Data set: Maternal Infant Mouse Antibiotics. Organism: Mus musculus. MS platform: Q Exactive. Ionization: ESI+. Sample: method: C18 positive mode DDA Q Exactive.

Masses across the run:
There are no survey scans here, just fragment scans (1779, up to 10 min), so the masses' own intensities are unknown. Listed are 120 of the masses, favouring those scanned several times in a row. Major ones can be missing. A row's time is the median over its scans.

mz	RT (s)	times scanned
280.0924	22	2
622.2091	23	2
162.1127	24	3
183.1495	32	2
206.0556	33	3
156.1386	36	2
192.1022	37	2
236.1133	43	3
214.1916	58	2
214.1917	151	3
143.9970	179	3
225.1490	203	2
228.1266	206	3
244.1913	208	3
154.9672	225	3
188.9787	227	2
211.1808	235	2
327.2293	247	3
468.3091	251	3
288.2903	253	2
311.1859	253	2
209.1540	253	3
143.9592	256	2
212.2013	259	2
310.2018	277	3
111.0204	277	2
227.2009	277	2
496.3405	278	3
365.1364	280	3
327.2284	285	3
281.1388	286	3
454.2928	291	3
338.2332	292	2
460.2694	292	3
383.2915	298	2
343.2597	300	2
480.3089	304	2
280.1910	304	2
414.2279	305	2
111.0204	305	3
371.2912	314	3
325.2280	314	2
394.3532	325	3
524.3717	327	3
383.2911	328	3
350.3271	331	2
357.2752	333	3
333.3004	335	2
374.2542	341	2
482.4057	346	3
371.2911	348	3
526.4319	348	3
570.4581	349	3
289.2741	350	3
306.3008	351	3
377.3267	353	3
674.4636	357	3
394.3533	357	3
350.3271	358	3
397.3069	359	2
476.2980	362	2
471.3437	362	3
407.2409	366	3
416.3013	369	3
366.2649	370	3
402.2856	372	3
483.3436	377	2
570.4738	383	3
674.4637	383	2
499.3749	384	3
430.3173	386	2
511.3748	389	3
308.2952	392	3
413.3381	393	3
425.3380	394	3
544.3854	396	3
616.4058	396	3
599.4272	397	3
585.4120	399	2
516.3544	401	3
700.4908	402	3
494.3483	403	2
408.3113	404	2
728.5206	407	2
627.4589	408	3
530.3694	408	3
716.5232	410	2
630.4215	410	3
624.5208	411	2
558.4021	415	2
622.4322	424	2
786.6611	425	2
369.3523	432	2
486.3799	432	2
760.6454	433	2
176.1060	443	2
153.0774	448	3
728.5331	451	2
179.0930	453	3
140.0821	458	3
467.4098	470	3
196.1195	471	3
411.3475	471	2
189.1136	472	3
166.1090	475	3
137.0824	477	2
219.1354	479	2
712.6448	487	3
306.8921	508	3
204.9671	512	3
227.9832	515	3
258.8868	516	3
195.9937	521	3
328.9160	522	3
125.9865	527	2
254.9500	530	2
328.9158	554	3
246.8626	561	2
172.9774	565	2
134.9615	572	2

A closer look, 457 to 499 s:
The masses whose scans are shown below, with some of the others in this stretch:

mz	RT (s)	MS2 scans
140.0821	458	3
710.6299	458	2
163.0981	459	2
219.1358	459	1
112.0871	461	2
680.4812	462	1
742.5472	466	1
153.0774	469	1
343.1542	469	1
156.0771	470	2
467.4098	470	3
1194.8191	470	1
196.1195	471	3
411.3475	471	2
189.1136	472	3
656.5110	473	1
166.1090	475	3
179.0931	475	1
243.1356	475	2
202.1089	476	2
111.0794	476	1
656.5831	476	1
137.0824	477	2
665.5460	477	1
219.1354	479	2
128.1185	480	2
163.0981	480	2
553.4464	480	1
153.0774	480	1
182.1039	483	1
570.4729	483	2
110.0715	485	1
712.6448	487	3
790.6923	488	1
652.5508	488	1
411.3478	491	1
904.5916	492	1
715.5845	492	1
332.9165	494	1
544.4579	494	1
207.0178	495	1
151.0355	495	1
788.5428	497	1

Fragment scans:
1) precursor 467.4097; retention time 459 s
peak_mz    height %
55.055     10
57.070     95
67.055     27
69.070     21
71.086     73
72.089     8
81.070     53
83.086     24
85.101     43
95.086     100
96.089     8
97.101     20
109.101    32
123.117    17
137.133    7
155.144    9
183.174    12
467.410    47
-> Composition C29H55O4+; not identified further.
Peak formulas, by exact mass: 55.055 C4H7+ | 57.070 C4H9+ | 67.055 C5H7+ | 69.070 C5H9+ | 71.086 C5H11+ | 81.070 C6H9+ | 83.086 C6H11+ | 85.101 C6H13+ | 95.086 C7H11+ | 97.101 C7H13+ | 109.101 C8H13+ | 123.117 C9H15+ | 137.133 C10H17+ | 155.144 C10H19O+ | 183.174 C12H23O+ | 467.410 C29H55O4+ precursor

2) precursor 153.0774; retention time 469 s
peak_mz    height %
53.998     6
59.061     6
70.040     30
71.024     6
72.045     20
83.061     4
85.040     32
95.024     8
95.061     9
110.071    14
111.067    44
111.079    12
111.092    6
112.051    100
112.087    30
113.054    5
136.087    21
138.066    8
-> Best ion formula, uncertain: C6H9N4O+.
Peak formulas, by exact mass: 53.998 C2NO+ (C4H9N3 lost) | 59.061 C2H7N2+ (C4H2N2O lost) | 71.024 C2H3N2O+ (C4H6N2 lost) | 72.045 C3H6NO+ (C3H3N3 lost) | 83.061 C4H7N2+ (C2H2N2O lost) | 85.040 C3H5N2O+ (C3H4N2 lost) | 95.024 C4H3N2O+ (C2H6N2 lost) | 95.061 C5H7N2+ (CH2N2O lost) | 110.071 C5H8N3+ (HNCO lost) | 111.067 C4H7N4+ (C2H2O lost) | 112.051 C4H6N3O+ (C2H3N lost)

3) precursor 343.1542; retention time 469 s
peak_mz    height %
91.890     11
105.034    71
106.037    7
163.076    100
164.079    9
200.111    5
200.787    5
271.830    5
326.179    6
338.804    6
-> Best ion formula, uncertain: C20H23O5+. Another ion of the same compound would help confirm this.
Peak formulas, by exact mass: 105.034 C7H5O+ | 163.076 C10H11O2+

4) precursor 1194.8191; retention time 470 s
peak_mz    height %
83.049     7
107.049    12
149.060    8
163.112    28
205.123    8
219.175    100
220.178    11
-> Tentatively Antioxidant 1010, CC(C)(C)c1cc(CCC(=O)OCC(COC(=O)CCc2cc(C(C)(C)C)c(O)c(C(C)(C)C)c2)(COC(=O)CCc2cc(C(C)(C)C)c(O)c(C(C)(C)C)c2)COC(=O)CCc2cc(C(C)(C)C)c(O)c(C(C)(C)C)c2)cc(C(C)(C)C)c1O or a related isomer (C73H108O12, [M+NH4]+).
Peak formulas, by exact mass: 83.049 C5H7O+ | 107.049 C7H7O+ | 149.060 C9H9O2+ | 163.112 C11H15O+ | 205.123 C13H17O2+ | 219.175 C15H23O+
Candidates for C73H108O12 [M+NH4]+, with the chance of each: 0.45 Antioxidant 1010, CC(C)(C)c1cc(CCC(=O)OCC(COC(=O)CCc2cc(C(C)(C)C)c(O)c(C(C)(C)C)c2)(COC(=O)CCc2cc(C(C)(C)C)c(O)c(C(C)(C)C)c2)COC(=O)CCc2cc(C(C)(C)C)c(O)c(C(C)(C)C)c2)cc(C(C)(C)C)c1O | 0.55 other

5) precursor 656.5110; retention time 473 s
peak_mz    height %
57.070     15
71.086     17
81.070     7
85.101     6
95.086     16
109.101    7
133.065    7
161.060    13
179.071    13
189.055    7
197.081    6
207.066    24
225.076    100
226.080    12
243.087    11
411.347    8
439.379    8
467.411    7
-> Tentatively 2,4,5-tris(nonoxycarbonyl)cyclohexane-1-carboxylic acid, CCCCCCCCCOC(=O)C1CC(C(=O)OCCCCCCCCC)C(C(=O)OCCCCCCCCC)CC1C(=O)O or a related isomer (C37H66O8, [M+NH4]+).
Peak formulas, by exact mass: 57.070 C4H9+ | 71.086 C5H11+ | 81.070 C6H9+ | 85.101 C6H13+ | 95.086 C7H11+ | 109.101 C8H13+ | 133.065 C9H9O+ | 161.060 C10H9O2+ | 179.071 C10H11O3+ | 189.055 C11H9O3+ | 197.081 C10H13O4+ | 207.066 C11H11O4+ | 225.076 C11H13O5+ | 243.087 C11H15O6+ | 411.347 C25H47O4+ | 439.379 C27H51O4+ | 467.411 C29H55O4+

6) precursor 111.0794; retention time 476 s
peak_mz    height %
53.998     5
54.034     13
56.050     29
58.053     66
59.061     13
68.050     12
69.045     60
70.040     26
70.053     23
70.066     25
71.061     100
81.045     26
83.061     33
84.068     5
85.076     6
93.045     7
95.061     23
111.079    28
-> Fragments with one fitting formula: 95.061 C5H7N2+, 83.061 C4H7N2+, 81.045 C4H5N2+, 71.061 C3H7N2+, 70.066 C4H8N+, 70.040 C2H4N3+, 69.045 C3H5N2+, 68.050 C4H6N+, 56.050 C3H6N+, 54.034 C3H4N+. Formula: undetermined. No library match.

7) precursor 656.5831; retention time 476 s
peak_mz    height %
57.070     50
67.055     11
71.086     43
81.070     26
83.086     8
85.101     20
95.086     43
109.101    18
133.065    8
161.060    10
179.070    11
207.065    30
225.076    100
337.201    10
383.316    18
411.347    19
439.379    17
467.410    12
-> Composition C39H78NO6+; not identified further.
Peak formulas, by exact mass: 57.070 C4H9+ | 67.055 C5H7+ | 71.086 C5H11+ | 81.070 C6H9+ | 83.086 C6H11+ | 85.101 C6H13+ | 95.086 C7H11+ | 109.101 C8H13+ | 133.065 C9H9O+ | 161.060 C10H9O2+ | 179.070 C10H11O3+ | 383.316 C23H43O4+ | 411.347 C25H47O4+ | 439.379 C27H51O4+ | 467.410 C29H55O4+

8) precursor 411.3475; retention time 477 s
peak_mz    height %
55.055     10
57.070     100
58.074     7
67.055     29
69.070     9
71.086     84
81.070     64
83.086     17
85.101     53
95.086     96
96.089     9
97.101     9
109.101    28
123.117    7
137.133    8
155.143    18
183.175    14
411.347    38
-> Composition C25H47O4+; not identified further. May be an in-source fragment.
Peak formulas, by exact mass: 55.055 C4H7+ | 57.070 C4H9+ | 67.055 C5H7+ | 69.070 C5H9+ | 71.086 C5H11+ | 81.070 C6H9+ | 83.086 C6H11+ | 85.101 C6H13+ | 95.086 C7H11+ | 97.101 C7H13+ | 109.101 C8H13+ | 123.117 C9H15+ | 137.133 C10H17+ | 155.143 C10H19O+ | 183.175 C12H23O+ | 411.347 C25H47O4+ precursor

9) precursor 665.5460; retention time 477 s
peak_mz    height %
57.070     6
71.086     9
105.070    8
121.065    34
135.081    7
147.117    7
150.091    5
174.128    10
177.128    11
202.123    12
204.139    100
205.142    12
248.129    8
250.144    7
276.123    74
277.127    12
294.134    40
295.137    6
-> Fragments with one fitting formula: 174.128 C12H16N+, 147.117 C11H15+, 135.081 C9H11O+, 121.065 C8H9O+, 105.070 C8H9+, 71.086 C5H11+, 57.070 C4H9+. Formula: undetermined. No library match.

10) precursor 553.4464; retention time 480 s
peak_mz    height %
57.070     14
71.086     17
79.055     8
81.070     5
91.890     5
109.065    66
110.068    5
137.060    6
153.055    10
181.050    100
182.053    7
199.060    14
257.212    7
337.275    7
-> Likely formula C33H60O6 ([M+H]+, ion C33H61O6+).
Peak formulas, by exact mass: 57.070 C4H9+ | 71.086 C5H11+ | 79.055 C6H7+ | 81.070 C6H9+ | 109.065 C7H9O+ | 137.060 C8H9O2+ | 153.055 C8H9O3+ | 181.050 C9H9O4+ | 199.060 C9H11O5+ | 257.212 C15H29O3+ | 337.275 C21H37O3+
Candidates for C33H60O6 [M+H]+, with the chance of each: 0.07 tris(2-ethylhexyl) cyclohexane-1,2,4-tricarboxylate, CCCCC(CC)COC(=O)C1CCC(C(=O)OCC(CC)CCCC)C(C(=O)OCC(CC)CCCC)C1 | 0.04 trioctyl cyclohexane-1,2,4-tricarboxylate, CCCCCCCCOC(=O)C1CCC(C(=O)OCCCCCCCC)C(C(=O)OCCCCCCCC)C1 | 0.04 tris(2-ethylhexyl) cyclohexane-1,2,3-tricarboxylate, CCCCC(CC)COC(=O)C1CCCC(C(=O)OCC(CC)CCCC)C1C(=O)OCC(CC)CCCC | 0.04 tris(6-methylheptyl) cyclohexane-1,3,5-tricarboxylate, CC(C)CCCCCOC(=O)C1CC(C(=O)OCCCCCC(C)C)CC(C(=O)OCCCCCC(C)C)C1 | 0.81 other

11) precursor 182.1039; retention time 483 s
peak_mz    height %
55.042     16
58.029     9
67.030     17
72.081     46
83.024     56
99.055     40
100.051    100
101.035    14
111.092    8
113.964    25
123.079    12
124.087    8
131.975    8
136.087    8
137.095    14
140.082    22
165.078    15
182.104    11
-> Likely formula C7H11N5O ([M+H]+, ion C7H12N5O+).
Peak formulas, by exact mass: 58.029 C2H4NO+ | 67.030 C3H3N2+ | 72.081 C4H10N+ | 83.024 C3H3N2O+ (C4H9N3 lost) | 99.055 C4H7N2O+ (C3H5N3 lost) | 100.051 C3H6N3O+ (C4H6N2 lost) | 111.092 C6H11N2+ (CHN3O lost) | 123.079 C6H9N3+• | 124.087 C6H10N3+ (CH2N2O lost) | 140.082 C6H10N3O+ (CH2N2 lost) | 165.078 C7H9N4O+ (NH3 lost) | 182.104 C7H12N5O+ precursor

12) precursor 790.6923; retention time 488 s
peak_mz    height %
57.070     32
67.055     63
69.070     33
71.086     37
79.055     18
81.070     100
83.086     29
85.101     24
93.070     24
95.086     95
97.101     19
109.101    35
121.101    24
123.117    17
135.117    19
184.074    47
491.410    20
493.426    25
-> C49H92NO6+ fits the precursor's mass; [M+NH4]+ of C49H88O6. Structure not assigned.
Peak formulas, by exact mass: 57.070 C4H9+ | 67.055 C5H7+ | 69.070 C5H9+ | 71.086 C5H11+ | 79.055 C6H7+ | 81.070 C6H9+ | 83.086 C6H11+ | 85.101 C6H13+ | 93.070 C7H9+ | 95.086 C7H11+ | 97.101 C7H13+ | 109.101 C8H13+ | 121.101 C9H13+ | 123.117 C9H15+ | 135.117 C10H15+ | 491.410 C31H55O4+ | 493.426 C31H57O4+

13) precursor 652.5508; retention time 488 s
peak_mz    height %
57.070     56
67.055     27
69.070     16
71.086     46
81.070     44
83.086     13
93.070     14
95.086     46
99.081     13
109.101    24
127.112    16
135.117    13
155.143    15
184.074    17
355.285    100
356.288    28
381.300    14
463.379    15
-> Likely formula C39H70O6 ([M+NH4]+, ion C39H74NO6+).
Peak formulas, by exact mass: 57.070 C4H9+ | 67.055 C5H7+ | 69.070 C5H9+ | 71.086 C5H11+ | 81.070 C6H9+ | 83.086 C6H11+ | 93.070 C7H9+ | 95.086 C7H11+ | 99.081 C6H11O+ | 109.101 C8H13+ | 127.112 C8H15O+ | 135.117 C10H15+ | 155.143 C10H19O+ | 355.285 C21H39O4+ | 381.300 C23H41O4+ | 463.379 C29H51O4+

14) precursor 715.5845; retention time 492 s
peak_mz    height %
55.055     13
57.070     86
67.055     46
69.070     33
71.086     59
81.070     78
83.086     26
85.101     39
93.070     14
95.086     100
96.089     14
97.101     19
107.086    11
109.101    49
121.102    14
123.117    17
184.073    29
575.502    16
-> Likely formula C43H80O6 ([M+Na]+, ion C43H80NaO6+).
Peak formulas, by exact mass: 55.055 C4H7+ | 57.070 C4H9+ | 67.055 C5H7+ | 69.070 C5H9+ | 71.086 C5H11+ | 81.070 C6H9+ | 83.086 C6H11+ | 85.101 C6H13+ | 93.070 C7H9+ | 95.086 C7H11+ | 97.101 C7H13+ | 107.086 C8H11+ | 109.101 C8H13+ | 121.102 C9H13+ | 123.117 C9H15+ | 575.502 C35H68NaO4+

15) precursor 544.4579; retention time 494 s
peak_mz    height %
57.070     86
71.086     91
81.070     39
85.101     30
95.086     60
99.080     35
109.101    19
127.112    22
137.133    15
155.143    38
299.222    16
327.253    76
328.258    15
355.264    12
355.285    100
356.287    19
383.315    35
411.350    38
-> Composition C31H62NO6+; not identified further. Likely class: Glycerolipids.
Peak formulas, by exact mass: 57.070 C4H9+ | 71.086 C5H11+ | 81.070 C6H9+ | 85.101 C6H13+ | 95.086 C7H11+ | 99.080 C6H11O+ | 109.101 C8H13+ | 127.112 C8H15O+ | 137.133 C10H17+ | 155.143 C10H19O+ | 299.222 C17H31O4+ | 327.253 C19H35O4+ | 355.285 C21H39O4+ | 383.315 C23H43O4+ | 411.350 C28H45NO+•

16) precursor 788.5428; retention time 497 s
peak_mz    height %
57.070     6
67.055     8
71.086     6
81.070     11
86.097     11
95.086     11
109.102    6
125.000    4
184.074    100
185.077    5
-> Likely formula C42H78NO10P ([M+H]+, ion C42H79NO10P+).
Peak formulas, by exact mass: 57.070 C4H9+ | 67.055 C5H7+ | 71.086 C5H11+ | 81.070 C6H9+ | 86.097 C5H12N+ | 95.086 C7H11+ | 109.102 C8H13+ | 125.000 C2H6O4P+ | 184.074 C5H15NO4P+

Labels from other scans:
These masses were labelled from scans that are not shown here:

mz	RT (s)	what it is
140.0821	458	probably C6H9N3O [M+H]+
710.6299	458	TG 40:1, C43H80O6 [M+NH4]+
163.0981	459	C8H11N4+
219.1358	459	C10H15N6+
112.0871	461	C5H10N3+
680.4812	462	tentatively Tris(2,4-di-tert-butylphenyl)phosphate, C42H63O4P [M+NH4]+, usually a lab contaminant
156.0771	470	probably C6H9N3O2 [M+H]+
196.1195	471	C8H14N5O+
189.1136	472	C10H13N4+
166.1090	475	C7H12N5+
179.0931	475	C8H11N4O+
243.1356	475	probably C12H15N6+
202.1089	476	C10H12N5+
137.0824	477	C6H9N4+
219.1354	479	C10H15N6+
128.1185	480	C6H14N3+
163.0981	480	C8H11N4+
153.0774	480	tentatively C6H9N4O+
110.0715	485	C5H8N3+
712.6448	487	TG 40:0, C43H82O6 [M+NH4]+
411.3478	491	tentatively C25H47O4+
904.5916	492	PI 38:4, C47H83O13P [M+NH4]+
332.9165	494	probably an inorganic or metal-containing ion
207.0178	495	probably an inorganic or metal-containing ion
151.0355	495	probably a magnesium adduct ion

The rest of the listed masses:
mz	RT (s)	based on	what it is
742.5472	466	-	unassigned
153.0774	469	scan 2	tentatively C6H9N4O+
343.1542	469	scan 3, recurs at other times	tentatively C20H23O5+ (perhaps background, or a peak's tail)
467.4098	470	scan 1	C29H55O4+
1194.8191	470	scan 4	tentatively Antioxidant 1010 or an isomer, C73H108O12 [M+NH4]+, usually a lab contaminant
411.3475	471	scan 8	C25H47O4+
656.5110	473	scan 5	tentatively 2,4,5-tris(nonoxycarbonyl)cyclohexane-1-carboxylic acid or an isomer, C37H66O8 [M+NH4]+, usually a lab contaminant
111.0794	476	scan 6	unassigned
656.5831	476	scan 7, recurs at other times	C39H78NO6+ (perhaps background, or a peak's tail)
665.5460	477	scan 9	unassigned
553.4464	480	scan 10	probably C33H60O6 [M+H]+
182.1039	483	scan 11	probably C7H11N5O [M+H]+
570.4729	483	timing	probably [M+NH4]+ of the molecule that gives 553.4464 (C33H60O6)
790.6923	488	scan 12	probably C49H88O6 [M+NH4]+
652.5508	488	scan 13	probably C39H70O6 [M+NH4]+
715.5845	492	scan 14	probably C43H80O6 [M+Na]+
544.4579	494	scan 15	C31H62NO6+
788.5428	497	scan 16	probably C42H78NO10P [M+H]+

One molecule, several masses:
- At 480 s, 2 masses probably come from one molecule, C33H60O6: 553.4464 [M+H]+ and 570.4729 [M+NH4]+.